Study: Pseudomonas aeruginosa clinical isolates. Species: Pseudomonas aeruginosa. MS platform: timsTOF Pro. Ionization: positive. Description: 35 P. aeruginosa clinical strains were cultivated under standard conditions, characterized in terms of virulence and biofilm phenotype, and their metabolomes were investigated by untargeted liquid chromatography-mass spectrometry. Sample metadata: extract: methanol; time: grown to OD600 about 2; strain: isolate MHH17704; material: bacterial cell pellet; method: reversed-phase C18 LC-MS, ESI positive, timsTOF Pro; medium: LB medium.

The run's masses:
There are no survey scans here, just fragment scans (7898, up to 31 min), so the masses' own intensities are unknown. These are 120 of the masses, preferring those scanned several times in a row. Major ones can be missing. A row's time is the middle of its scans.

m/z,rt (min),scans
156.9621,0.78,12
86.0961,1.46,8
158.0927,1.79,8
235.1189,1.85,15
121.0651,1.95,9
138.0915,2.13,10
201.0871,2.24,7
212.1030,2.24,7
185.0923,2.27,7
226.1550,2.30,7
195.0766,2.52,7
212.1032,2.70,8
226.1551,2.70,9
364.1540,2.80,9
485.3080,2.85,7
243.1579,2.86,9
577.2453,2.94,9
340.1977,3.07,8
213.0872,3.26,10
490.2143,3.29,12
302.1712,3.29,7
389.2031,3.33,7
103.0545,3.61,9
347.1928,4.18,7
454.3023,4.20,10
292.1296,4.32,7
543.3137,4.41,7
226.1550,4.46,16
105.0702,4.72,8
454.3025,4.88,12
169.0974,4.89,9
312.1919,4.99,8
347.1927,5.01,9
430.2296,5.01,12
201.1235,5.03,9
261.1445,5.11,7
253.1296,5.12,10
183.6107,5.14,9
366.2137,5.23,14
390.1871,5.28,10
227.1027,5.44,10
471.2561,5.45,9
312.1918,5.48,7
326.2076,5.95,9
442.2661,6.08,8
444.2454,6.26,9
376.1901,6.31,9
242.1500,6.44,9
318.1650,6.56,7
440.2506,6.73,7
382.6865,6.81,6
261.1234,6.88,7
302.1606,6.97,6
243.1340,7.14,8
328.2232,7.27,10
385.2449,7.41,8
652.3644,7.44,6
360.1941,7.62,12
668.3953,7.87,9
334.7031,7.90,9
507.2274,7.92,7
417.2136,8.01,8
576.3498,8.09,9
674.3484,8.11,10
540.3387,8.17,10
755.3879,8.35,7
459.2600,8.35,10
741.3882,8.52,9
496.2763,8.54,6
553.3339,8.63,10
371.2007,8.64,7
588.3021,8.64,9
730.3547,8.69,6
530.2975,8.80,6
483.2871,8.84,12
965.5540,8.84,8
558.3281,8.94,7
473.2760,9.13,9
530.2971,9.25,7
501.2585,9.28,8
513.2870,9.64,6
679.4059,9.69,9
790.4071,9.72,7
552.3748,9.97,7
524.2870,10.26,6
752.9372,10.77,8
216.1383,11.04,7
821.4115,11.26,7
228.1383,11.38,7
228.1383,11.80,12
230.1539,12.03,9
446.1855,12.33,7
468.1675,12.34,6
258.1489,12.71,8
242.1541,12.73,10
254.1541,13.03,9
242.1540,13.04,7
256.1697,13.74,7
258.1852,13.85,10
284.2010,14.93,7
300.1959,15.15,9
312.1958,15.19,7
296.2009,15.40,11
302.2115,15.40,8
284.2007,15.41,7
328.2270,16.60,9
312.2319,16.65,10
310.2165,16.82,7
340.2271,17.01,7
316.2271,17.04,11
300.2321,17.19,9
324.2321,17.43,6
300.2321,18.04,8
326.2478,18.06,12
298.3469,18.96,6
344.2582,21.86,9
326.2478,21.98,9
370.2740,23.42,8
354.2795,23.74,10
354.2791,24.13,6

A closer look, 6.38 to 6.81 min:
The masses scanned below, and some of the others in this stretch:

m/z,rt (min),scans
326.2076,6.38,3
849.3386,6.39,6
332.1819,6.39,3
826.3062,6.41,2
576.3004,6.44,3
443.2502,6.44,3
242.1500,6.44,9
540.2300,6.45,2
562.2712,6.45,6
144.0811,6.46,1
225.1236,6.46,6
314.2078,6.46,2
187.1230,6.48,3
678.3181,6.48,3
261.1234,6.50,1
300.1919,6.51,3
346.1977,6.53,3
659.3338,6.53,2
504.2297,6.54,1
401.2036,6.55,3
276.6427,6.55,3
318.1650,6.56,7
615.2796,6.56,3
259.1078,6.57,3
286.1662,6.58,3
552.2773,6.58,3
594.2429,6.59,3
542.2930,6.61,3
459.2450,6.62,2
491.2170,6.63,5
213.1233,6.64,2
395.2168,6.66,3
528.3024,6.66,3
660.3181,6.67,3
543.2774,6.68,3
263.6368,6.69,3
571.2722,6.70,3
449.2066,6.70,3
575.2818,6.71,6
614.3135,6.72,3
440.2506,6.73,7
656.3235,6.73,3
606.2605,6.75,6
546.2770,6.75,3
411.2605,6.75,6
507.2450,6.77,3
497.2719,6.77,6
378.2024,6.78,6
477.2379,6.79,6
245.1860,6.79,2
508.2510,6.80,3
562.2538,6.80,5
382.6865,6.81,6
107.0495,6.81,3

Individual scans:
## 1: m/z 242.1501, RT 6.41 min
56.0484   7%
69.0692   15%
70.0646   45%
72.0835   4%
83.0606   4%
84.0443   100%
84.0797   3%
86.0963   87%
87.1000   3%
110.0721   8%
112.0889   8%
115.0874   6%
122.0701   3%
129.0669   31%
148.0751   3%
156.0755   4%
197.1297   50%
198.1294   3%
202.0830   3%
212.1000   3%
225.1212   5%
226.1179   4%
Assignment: Tentatively CC(C)CC1NC(=O)C(CCC(N)=O)NC1=O or a related isomer (C11H19N3O3, [M+H]+). Estimated probability 0.60. Class: Carboxylic acids and derivatives.
Peak formulas, by exact mass:
  m/z 197.1297 C10H17N2O2+
  m/z 129.0669 C5H9N2O2+
  m/z 115.0874 C5H11N2O+
  m/z 110.0721 C5H8N3+
  m/z 86.0963 C5H12N+
  m/z 84.0443 C4H6NO+
  m/z 70.0646 C4H8N+
  m/z 69.0692 C5H9+

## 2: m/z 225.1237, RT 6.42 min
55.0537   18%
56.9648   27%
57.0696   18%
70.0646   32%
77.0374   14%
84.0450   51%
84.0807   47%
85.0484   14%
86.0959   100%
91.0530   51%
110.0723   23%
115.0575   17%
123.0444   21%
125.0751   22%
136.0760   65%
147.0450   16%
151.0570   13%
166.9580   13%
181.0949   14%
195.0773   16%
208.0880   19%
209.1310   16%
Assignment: Comes out with scan 1, and the two masses fit one molecule, C11H19N3O3, as [M+H]+ there and [M+H-NH3]+ here. That would make the ion C11H17N2O3+.
Peak formulas, by exact mass:
  m/z 195.0773 C9H11N2O3+
  m/z 147.0450 C9H7O2+
  m/z 136.0760 C8H10NO+
  m/z 123.0444 C7H7O2+
  m/z 86.0959 C5H12N+
  m/z 84.0807 C5H10N+
  m/z 84.0450 C4H6NO+
  m/z 70.0646 C4H8N+
  m/z 57.0696 C4H9+
  m/z 55.0537 C4H7+

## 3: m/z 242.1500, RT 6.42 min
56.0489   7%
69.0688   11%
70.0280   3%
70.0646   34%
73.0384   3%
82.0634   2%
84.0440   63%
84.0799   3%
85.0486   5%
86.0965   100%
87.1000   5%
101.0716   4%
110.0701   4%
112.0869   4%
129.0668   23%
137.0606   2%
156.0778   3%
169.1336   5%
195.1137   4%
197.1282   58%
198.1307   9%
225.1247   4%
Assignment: Tentatively CC(C)CC1NC(=O)C(CCC(N)=O)NC1=O or a related isomer (C11H19N3O3, [M+H]+). Estimated probability 0.60. Class: Carboxylic acids and derivatives.
Peak formulas, by exact mass:
  m/z 225.1247 C11H17N2O3+
  m/z 197.1282 C10H17N2O2+
  m/z 195.1137 C10H15N2O2+
  m/z 169.1336 C9H17N2O+
  m/z 129.0668 C5H9N2O2+
  m/z 112.0869 C5H10N3+
  m/z 86.0965 C5H12N+
  m/z 84.0440 C4H6NO+
  m/z 70.0646 C4H8N+
  m/z 56.0489 C3H6N+

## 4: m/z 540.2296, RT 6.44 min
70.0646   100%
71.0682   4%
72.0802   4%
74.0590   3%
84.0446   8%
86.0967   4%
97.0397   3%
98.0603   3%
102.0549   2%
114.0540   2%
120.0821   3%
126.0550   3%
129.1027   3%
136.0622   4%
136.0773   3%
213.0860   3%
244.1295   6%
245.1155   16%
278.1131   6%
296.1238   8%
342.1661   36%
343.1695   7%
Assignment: Likely formula C23H33N5O10 ([M+H]+, ion C23H34N5O10+). Estimated probability 0.95. Class: Polypeptides.
Peak formulas, by exact mass:
  m/z 342.1661 C15H24N3O6+
  m/z 296.1238 C13H18N3O5+
  m/z 278.1131 C13H16N3O4+
  m/z 245.1155 C13H15N3O2+•
  m/z 244.1295 C10H18N3O4+
  m/z 136.0622 C5H6N5+
  m/z 86.0967 C5H12N+
  m/z 84.0446 C4H6NO+
  m/z 72.0802 C4H10N+
  m/z 70.0646 C4H8N+

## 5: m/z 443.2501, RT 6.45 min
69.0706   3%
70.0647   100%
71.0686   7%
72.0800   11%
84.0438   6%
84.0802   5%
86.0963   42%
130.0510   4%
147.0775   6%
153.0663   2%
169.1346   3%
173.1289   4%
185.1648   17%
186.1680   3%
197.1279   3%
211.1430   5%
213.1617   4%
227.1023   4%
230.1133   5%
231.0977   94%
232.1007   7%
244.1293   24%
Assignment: Likely formula C20H34N4O7 ([M+H]+, ion C20H35N4O7+). Estimated probability 0.99.
Peak formulas, by exact mass:
  m/z 244.1293 C10H18N3O4+
  m/z 231.0977 C9H15N2O5+
  m/z 230.1133 C9H16N3O4+
  m/z 227.1023 C10H15N2O4+
  m/z 185.1648 C10H21N2O+
  m/z 147.0775 C5H11N2O3+
  m/z 86.0963 C5H12N+
  m/z 84.0802 C5H10N+
  m/z 84.0438 C4H6NO+
  m/z 72.0800 C4H10N+
  m/z 70.0647 C4H8N+

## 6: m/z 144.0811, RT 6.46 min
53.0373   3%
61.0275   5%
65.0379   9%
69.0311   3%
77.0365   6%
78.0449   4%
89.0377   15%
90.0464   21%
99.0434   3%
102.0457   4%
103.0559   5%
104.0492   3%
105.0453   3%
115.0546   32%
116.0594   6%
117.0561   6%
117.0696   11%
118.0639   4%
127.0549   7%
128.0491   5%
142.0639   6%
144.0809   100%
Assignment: Composition C10H10N+; not identified further. A better scan would help confirm this. Estimated probability 0.96.
Peak formulas, by exact mass:
  m/z 144.0809 C10H10N+ precursor
  m/z 128.0491 C9H6N+
  m/z 127.0549 C10H7+
  m/z 117.0696 C9H9+
  m/z 115.0546 C9H7+
  m/z 104.0492 C7H6N+
  m/z 102.0457 C8H6+•
  m/z 90.0464 C7H6+•
  m/z 89.0377 C7H5+
  m/z 65.0379 C5H5+

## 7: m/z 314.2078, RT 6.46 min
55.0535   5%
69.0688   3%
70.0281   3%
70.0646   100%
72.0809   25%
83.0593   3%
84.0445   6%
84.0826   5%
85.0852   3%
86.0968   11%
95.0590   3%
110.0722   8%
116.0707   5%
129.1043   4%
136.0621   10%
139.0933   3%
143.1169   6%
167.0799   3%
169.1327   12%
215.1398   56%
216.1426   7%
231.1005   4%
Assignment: Likely formula C15H27N3O4 ([M+H]+, ion C15H28N3O4+). Estimated probability 0.95.
Possible structures for C15H27N3O4 [M+H]+ (probability):
  Val-Pro-Val, CC(C)C(N)C(=O)N1CCCC1C(=O)NC(C(=O)O)C(C)C: 0.22
  Pro-Val-Val, CC(C)C(NC(=O)C(NC(=O)C1CCCN1)C(C)C)C(=O)O: 0.08
  Val-Val-Pro, CC(C)C(N)C(=O)NC(C(=O)N1CCCC1C(=O)O)C(C)C: 0.06
  something else: 0.64
Peak formulas, by exact mass:
  m/z 215.1398 C10H19N2O3+
  m/z 116.0707 C5H10NO2+
  m/z 110.0722 C5H8N3+
  m/z 86.0968 C5H12N+
  m/z 84.0445 C4H6NO+
  m/z 72.0809 C4H10N+
  m/z 70.0646 C4H8N+
  m/z 55.0535 C4H7+

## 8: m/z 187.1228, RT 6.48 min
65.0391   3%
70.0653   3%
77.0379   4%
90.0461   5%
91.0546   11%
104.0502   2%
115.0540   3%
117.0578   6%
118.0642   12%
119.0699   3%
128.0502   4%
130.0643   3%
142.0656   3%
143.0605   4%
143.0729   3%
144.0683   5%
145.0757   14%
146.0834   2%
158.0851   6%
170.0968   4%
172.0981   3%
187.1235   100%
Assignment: Likely formula C12H14N2 ([M+H]+, ion C12H15N2+). Estimated probability 0.82.
Peak formulas, by exact mass:
  m/z 187.1235 C12H15N2+ precursor
  m/z 170.0968 C12H12N+
  m/z 146.0834 C9H10N2+•
  m/z 145.0757 C9H9N2+
  m/z 144.0683 C9H8N2+•
  m/z 143.0729 C10H9N+•
  m/z 143.0605 C9H7N2+
  m/z 142.0656 C10H8N+
  m/z 128.0502 C9H6N+
  m/z 117.0578 C8H7N+•
  m/z 115.0540 C9H7+
  m/z 104.0502 C7H6N+
  m/z 91.0546 C7H7+
  m/z 90.0461 C7H6+•
  m/z 77.0379 C6H5+
  m/z 70.0653 C4H8N+
  m/z 65.0391 C5H5+

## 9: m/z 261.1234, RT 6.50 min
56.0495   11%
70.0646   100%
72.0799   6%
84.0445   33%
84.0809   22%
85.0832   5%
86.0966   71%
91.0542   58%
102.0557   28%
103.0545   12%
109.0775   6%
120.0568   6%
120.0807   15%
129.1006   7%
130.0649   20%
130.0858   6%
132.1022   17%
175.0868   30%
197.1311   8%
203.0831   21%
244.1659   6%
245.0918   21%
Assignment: Likely formula C14H16N2O3 ([M+H]+, ion C14H17N2O3+). Estimated probability 0.72.
Possible structures for C14H16N2O3 [M+H]+ (probability):
  cyclo(tyrosyl-prolyl), O=C1NC(Cc2ccc(O)cc2)C(=O)N2CCCC12: 0.14
  cyclo(Phe-4-Hyp), O=C1C(Cc2ccccc2)N=C(O)C2CC(O)CN12: 0.05
  cyclo(-L-Phe-D-6-Hyp), O=C1C(Cc2ccccc2)N=C(O)C2(O)CCCN12: 0.04
  something else: 0.77
Peak formulas, by exact mass:
  m/z 245.0918 C13H13N2O3+
  m/z 175.0868 C10H11N2O+
  m/z 130.0858 C6H12NO2+
  m/z 130.0649 C9H8N+
  m/z 120.0807 C8H10N+
  m/z 103.0545 C8H7+
  m/z 102.0557 C4H8NO2+
  m/z 91.0542 C7H7+
  m/z 86.0966 C5H12N+
  m/z 84.0809 C5H10N+
  m/z 84.0445 C4H6NO+
  m/z 72.0799 C4H10N+
  m/z 70.0646 C4H8N+
  m/z 56.0495 C3H6N+

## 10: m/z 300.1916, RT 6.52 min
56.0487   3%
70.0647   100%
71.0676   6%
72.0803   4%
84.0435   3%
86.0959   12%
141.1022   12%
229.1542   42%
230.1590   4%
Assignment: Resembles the [M+H]+ spectrum of diprotin A (CCC(C)C(N)C(=O)N1CCCC1C(=O)NC(C(=O)O)C(C)CC, m/z 342.2387); the precursor differs by -C3H6. So [M+H]+ of C14H25N3O4. The scaffold is a hypothesis.
Peak formulas, by exact mass:
  m/z 229.1542 C11H21N2O3+
  m/z 141.1022 C7H13N2O+
  m/z 86.0959 C5H12N+
  m/z 84.0435 C4H6NO+
  m/z 72.0803 C4H10N+
  m/z 70.0647 C4H8N+

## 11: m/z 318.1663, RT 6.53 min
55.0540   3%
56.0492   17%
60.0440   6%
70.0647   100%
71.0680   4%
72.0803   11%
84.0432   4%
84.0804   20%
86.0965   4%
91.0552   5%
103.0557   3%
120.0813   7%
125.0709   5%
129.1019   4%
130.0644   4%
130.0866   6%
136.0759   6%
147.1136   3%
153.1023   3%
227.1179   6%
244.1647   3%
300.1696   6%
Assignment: Tentative composition C13H24N3O6+. The call may need more than this one scan. Estimated probability 0.59.
Peak formulas, by exact mass:
  m/z 136.0759 C8H10NO+
  m/z 130.0866 C6H12NO2+
  m/z 125.0709 C6H9N2O+
  m/z 120.0813 C8H10N+
  m/z 91.0552 C7H7+
  m/z 84.0804 C5H10N+
  m/z 72.0803 C4H10N+
  m/z 70.0647 C4H8N+
  m/z 60.0440 C2H6NO+
  m/z 56.0492 C3H6N+

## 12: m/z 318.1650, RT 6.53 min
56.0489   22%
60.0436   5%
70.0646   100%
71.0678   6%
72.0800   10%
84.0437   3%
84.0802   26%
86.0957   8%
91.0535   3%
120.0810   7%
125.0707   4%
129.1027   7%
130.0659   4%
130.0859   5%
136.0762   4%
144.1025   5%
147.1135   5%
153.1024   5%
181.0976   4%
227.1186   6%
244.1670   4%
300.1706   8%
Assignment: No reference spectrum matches. Formula: undetermined. Small ions: 144.1025 C7H14NO2+, 129.1027 C6H13N2O+, 120.0810 C8H10N+.

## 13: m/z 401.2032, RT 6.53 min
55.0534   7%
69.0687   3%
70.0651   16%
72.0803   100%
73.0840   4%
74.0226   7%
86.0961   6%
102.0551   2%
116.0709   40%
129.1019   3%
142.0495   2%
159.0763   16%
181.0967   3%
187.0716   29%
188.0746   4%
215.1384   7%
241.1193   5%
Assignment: Likely formula C17H28N4O7 ([M+H]+, ion C17H29N4O7+). Estimated probability 0.96.
Peak formulas, by exact mass:
  m/z 241.1193 C11H17N2O4+
  m/z 215.1384 C10H19N2O3+
  m/z 187.0716 C7H11N2O4+
  m/z 159.0763 C6H11N2O3+
  m/z 116.0709 C5H10NO2+
  m/z 86.0961 C5H12N+
  m/z 72.0803 C4H10N+
  m/z 70.0651 C4H8N+
  m/z 55.0534 C4H7+

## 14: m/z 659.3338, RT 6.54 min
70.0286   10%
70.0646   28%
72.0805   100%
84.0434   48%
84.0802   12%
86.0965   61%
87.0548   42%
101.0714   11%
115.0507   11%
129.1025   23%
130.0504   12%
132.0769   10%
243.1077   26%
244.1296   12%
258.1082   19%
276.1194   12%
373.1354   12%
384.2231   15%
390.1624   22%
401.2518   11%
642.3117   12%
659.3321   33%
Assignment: Likely formula C27H46N8O11 ([M+H]+, ion C27H47N8O11+). Estimated probability 0.94. Class: Polypeptides.
Peak formulas, by exact mass:
  m/z 659.3321 C27H47N8O11+ precursor
  m/z 642.3117 C27H44N7O11+
  m/z 401.2518 C17H33N6O5+
  m/z 390.1624 C14H24N5O8+
  m/z 384.2231 C16H34NO9+
  m/z 373.1354 C14H21N4O8+
  m/z 276.1194 C10H18N3O6+
  m/z 258.1082 C10H16N3O5+
  m/z 244.1296 C10H18N3O4+
  m/z 243.1077 C8H19O8+
  m/z 132.0769 C4H10N3O2+
  m/z 130.0504 C5H8NO3+
  m/z 129.1025 C6H13N2O+
  m/z 115.0507 C4H7N2O2+
  m/z 101.0714 C4H9N2O+
  m/z 87.0548 C3H7N2O+
  m/z 86.0965 C5H12N+
  m/z 84.0802 C5H10N+
  m/z 72.0805 C4H10N+
  m/z 70.0646 C4H8N+
  m/z 70.0286 C3H4NO+

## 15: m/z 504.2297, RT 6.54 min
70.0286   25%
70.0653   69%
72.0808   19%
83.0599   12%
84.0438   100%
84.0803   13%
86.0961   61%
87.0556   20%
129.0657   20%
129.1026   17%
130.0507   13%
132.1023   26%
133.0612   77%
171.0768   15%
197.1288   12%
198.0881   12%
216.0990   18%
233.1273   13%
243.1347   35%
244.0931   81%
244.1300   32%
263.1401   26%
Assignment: Likely formula C20H33N5O10 ([M+H]+, ion C20H34N5O10+). Estimated probability 0.98.
Peak formulas, by exact mass:
  m/z 263.1401 C14H19N2O3+
  m/z 244.1300 C10H18N3O4+
  m/z 244.0931 C9H14N3O5+
  m/z 243.1347 C11H19N2O4+
  m/z 233.1273 C11H15N5O+•
  m/z 216.0990 C8H14N3O4+
  m/z 198.0881 C8H12N3O3+
  m/z 197.1288 C10H17N2O2+
  m/z 171.0768 C7H11N2O3+
  m/z 133.0612 C4H9N2O3+
  m/z 132.1023 C6H14NO2+
  m/z 130.0507 C5H8NO3+
  m/z 129.1026 C6H13N2O+
  m/z 129.0657 C5H9N2O2+
  m/z 87.0556 C3H7N2O+
  m/z 86.0961 C5H12N+
  m/z 84.0803 C5H10N+
  m/z 84.0438 C4H6NO+
  m/z 83.0599 C4H7N2+
  m/z 72.0808 C4H10N+
  m/z 70.0653 C4H8N+
  m/z 70.0286 C3H4NO+

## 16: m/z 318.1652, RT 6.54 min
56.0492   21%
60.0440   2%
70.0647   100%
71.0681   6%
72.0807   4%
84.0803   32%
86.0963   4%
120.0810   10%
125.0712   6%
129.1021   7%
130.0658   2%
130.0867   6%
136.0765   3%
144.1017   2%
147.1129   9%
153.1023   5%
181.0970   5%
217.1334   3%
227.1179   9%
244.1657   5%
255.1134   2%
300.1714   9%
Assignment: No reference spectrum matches. Candidate ion formulas, none certain: C15H29NO2PS+ 0.21; C13H24N3O6+ 0.10. Small ions: 147.1129 C6H15N2O2+, 130.0867 C6H12NO2+, 129.1021 C6H13N2O+, 125.0712 C6H9N2O+, 120.0810 C8H10N+, 84.0803 C5H10N+, 70.0647 C4H8N+, 56.0492 C3H6N+. Commonly read as 84.0803 (lysine or pipecolate immonium), 70.0647 (proline immonium), though other structures fit.

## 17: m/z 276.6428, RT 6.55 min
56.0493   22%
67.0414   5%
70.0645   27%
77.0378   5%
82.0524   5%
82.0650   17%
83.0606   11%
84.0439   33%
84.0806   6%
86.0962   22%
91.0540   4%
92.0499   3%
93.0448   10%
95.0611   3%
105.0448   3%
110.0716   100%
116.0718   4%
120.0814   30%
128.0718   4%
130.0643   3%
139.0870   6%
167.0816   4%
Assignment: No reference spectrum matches. Formula: undetermined. Small ions: 56.0493 C3H6N+.

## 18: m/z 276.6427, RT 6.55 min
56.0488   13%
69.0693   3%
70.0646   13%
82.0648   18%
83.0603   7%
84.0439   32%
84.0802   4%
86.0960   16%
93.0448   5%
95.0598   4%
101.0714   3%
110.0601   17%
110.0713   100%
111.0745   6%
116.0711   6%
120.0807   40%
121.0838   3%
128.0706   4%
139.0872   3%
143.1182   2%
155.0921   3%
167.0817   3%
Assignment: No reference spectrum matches. Formula: undetermined.

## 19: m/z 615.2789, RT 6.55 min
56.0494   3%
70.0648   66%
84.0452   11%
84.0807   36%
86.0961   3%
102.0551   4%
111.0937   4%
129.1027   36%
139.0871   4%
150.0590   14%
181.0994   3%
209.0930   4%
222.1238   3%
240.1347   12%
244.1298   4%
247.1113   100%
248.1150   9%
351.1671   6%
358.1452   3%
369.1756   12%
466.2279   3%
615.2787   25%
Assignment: Likely formula C26H42N6O9S ([M+H]+, ion C26H43N6O9S+). Estimated probability 0.95. Class: Polypeptides.
Possible structures for C26H42N6O9S [M+H]+ (probability):
  CSCCC(NC(=O)C1CCCN1C(=O)C(CCC(=O)O)NC(=O)C(CCCCN)NC(=O)C1CCC(=O)N1)C(=O)O (in silico): 0.21
  something else: 0.79
Peak formulas, by exact mass:
  m/z 615.2787 C26H43N6O9S+ precursor
  m/z 351.1671 C16H23N4O5+
  m/z 240.1347 C11H18N3O3+
  m/z 209.0930 C10H13N2O3+
  m/z 150.0590 C5H12NO2S+
  m/z 139.0871 C7H11N2O+
  m/z 129.1027 C6H13N2O+
  m/z 84.0807 C5H10N+
  m/z 84.0452 C4H6NO+
  m/z 70.0648 C4H8N+

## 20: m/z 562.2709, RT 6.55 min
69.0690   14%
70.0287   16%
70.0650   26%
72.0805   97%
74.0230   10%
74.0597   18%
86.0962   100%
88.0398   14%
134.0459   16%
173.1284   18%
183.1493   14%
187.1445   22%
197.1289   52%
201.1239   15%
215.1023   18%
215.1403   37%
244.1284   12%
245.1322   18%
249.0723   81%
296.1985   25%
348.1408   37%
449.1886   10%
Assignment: Likely formula C23H39N5O11 ([M+H]+, ion C23H40N5O11+). Estimated probability 0.80.
Peak formulas, by exact mass:
  m/z 449.1886 C17H29N4O10+
  m/z 348.1408 C13H22N3O8+
  m/z 296.1985 C17H28O4+•
  m/z 249.0723 C8H13N2O7+
  m/z 245.1322 C19H17+
  m/z 215.1403 C10H19N2O3+
  m/z 215.1023 C9H15N2O4+
  m/z 201.1239 C9H17N2O3+
  m/z 197.1289 C10H17N2O2+
  m/z 187.1445 C9H19N2O2+
  m/z 183.1493 C10H19N2O+
  m/z 173.1284 C8H17N2O2+
  m/z 88.0398 C3H6NO2+
  m/z 86.0962 C5H12N+
  m/z 74.0597 C3H8NO+
  m/z 74.0230 C2H4NO2+
  m/z 72.0805 C4H10N+
  m/z 70.0650 C4H8N+
  m/z 70.0287 C3H4NO+
  m/z 69.0690 C5H9+

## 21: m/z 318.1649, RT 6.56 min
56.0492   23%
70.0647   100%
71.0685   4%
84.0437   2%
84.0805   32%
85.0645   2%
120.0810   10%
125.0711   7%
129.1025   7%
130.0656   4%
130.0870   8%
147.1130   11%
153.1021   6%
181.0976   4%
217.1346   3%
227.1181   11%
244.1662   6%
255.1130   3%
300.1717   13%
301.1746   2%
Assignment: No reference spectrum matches. Candidate ion formulas, none certain: C15H29NO2PS+ 0.26. Small ions: 153.1021 C8H13N2O+, 147.1130 C6H15N2O2+, 130.0870 C6H12NO2+, 129.1025 C6H13N2O+, 125.0711 C6H9N2O+, 120.0810 C8H10N+, 84.0805 C5H10N+, 70.0647 C4H8N+, 56.0492 C3H6N+. Commonly read as 84.0805 (lysine or pipecolate immonium), 70.0647 (proline immonium), though other structures fit.

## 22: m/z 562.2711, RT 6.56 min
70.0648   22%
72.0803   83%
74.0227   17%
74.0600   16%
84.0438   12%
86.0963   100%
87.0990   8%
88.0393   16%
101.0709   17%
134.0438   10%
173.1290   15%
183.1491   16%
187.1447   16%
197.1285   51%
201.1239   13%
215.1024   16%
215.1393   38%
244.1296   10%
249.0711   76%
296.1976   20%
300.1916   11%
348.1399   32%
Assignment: Likely formula C23H39N5O11 ([M+H]+, ion C23H40N5O11+). Estimated probability 0.80.
Peak formulas, by exact mass:
  m/z 348.1399 C13H22N3O8+
  m/z 300.1916 C14H26N3O4+
  m/z 296.1976 C15H26N3O3+
  m/z 244.1296 C10H18N3O4+
  m/z 215.1393 C10H19N2O3+
  m/z 215.1024 C9H15N2O4+
  m/z 201.1239 C9H17N2O3+
  m/z 197.1285 C10H17N2O2+
  m/z 187.1447 C9H19N2O2+
  m/z 183.1491 C10H19N2O+
  m/z 173.1290 C8H17N2O2+
  m/z 101.0709 C4H9N2O+
  m/z 88.0393 C3H6NO2+
  m/z 86.0963 C5H12N+
  m/z 84.0438 C4H6NO+
  m/z 74.0600 C3H8NO+
  m/z 72.0803 C4H10N+
  m/z 70.0648 C4H8N+

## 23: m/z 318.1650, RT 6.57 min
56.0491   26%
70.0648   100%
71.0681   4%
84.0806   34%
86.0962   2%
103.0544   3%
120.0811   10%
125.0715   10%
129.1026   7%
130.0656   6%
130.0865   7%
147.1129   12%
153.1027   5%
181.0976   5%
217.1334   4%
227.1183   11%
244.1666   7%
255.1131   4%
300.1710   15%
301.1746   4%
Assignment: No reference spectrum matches. Candidate ion formulas, none certain: C15H29NO2PS+ 0.28. Small ions: 153.1027 C8H13N2O+, 147.1129 C6H15N2O2+, 130.0865 C6H12NO2+, 130.0656 C9H8N+, 129.1026 C6H13N2O+, 125.0715 C6H9N2O+, 120.0811 C8H10N+, 84.0806 C5H10N+, 70.0648 C4H8N+, 56.0491 C3H6N+. Commonly read as 84.0806 (lysine or pipecolate immonium), 70.0648 (proline immonium), though other structures fit.

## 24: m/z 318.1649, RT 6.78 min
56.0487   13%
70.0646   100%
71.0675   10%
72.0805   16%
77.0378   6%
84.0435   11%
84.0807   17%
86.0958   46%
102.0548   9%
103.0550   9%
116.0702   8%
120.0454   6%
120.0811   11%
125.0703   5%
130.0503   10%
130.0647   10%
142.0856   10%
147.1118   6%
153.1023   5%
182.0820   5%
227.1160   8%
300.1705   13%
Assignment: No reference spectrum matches. Formula: undetermined. Small ions: 153.1023 C8H13N2O+, 130.0503 C5H8NO3+, 120.0811 C8H10N+, 116.0702 C5H10NO2+, 102.0548 C4H8NO2+, 84.0807 C5H10N+, 72.0805 C4H10N+, 70.0646 C4H8N+. Commonly read as 84.0807 (lysine or pipecolate immonium), 70.0646 (proline immonium), though other structures fit.

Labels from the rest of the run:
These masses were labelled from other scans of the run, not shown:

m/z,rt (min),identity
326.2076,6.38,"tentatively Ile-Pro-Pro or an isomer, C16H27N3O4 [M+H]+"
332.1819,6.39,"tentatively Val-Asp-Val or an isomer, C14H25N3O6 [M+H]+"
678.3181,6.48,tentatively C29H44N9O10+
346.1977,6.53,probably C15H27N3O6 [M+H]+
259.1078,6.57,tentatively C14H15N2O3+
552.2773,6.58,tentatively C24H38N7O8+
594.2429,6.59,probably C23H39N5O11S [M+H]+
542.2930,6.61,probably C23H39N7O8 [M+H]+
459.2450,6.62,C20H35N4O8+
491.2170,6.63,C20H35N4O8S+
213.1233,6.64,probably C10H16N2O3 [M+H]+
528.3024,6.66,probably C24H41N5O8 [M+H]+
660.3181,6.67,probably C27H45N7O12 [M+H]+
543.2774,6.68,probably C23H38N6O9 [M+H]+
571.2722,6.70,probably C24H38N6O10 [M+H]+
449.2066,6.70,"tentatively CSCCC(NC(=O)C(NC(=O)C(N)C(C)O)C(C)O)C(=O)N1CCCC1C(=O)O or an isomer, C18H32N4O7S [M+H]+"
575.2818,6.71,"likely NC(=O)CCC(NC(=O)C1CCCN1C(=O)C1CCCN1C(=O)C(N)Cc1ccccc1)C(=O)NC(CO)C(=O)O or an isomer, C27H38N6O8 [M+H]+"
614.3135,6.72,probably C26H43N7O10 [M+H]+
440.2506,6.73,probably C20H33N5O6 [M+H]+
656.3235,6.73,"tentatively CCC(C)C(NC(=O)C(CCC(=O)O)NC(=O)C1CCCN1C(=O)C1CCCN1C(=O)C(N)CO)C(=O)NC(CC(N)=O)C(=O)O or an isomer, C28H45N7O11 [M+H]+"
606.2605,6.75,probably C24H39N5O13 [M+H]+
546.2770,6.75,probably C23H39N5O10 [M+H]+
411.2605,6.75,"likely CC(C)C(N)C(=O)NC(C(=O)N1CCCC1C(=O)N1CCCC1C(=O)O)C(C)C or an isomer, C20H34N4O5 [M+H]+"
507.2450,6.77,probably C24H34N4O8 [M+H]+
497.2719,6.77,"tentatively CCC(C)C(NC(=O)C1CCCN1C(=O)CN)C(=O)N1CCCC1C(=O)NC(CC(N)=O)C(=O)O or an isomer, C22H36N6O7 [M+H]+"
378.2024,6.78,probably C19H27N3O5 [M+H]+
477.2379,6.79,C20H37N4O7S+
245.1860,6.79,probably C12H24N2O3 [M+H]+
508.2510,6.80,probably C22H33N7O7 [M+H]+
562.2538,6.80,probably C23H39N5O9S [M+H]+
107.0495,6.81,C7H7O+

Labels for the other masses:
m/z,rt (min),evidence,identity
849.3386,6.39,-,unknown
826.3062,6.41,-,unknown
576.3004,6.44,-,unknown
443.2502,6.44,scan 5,probably C20H34N4O7 [M+H]+
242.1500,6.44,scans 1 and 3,"tentatively CC(C)CC1NC(=O)C(CCC(N)=O)NC1=O or an isomer, C11H19N3O3 [M+H]+"
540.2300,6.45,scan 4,probably C23H33N5O10 [M+H]+
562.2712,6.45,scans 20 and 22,probably C23H39N5O11 [M+H]+
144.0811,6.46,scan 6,probably C10H10N+
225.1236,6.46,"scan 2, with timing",probably [M+H-NH3]+ of the molecule that gives 242.1500 (tentatively CC(C)CC1NC(=O)C(CCC(N)=O)NC1=O or an isomer)
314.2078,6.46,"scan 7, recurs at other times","probably C15H27N3O4 [M+H]+ (perhaps background, or a peak's tail)"
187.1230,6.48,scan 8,probably C12H14N2 [M+H]+
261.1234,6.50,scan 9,probably C14H16N2O3 [M+H]+
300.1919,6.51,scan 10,probably C14H25N3O4 [M+H]+
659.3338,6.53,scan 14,probably C27H46N8O11 [M+H]+
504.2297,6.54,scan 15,probably C20H33N5O10 [M+H]+
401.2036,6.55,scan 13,probably C17H28N4O7 [M+H]+
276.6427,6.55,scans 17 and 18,unknown
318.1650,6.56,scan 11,tentatively C13H24N3O6+
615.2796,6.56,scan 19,probably C26H42N6O9S [M+H]+
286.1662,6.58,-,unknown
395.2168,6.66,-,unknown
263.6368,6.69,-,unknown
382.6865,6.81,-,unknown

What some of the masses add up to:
- At 6.44 min, 2 masses probably come from one molecule, tentatively CC(C)CC1NC(=O)C(CCC(N)=O)NC1=O or an isomer (C11H19N3O3): 242.1500 [M+H]+ and 225.1236 [M+H-NH3]+.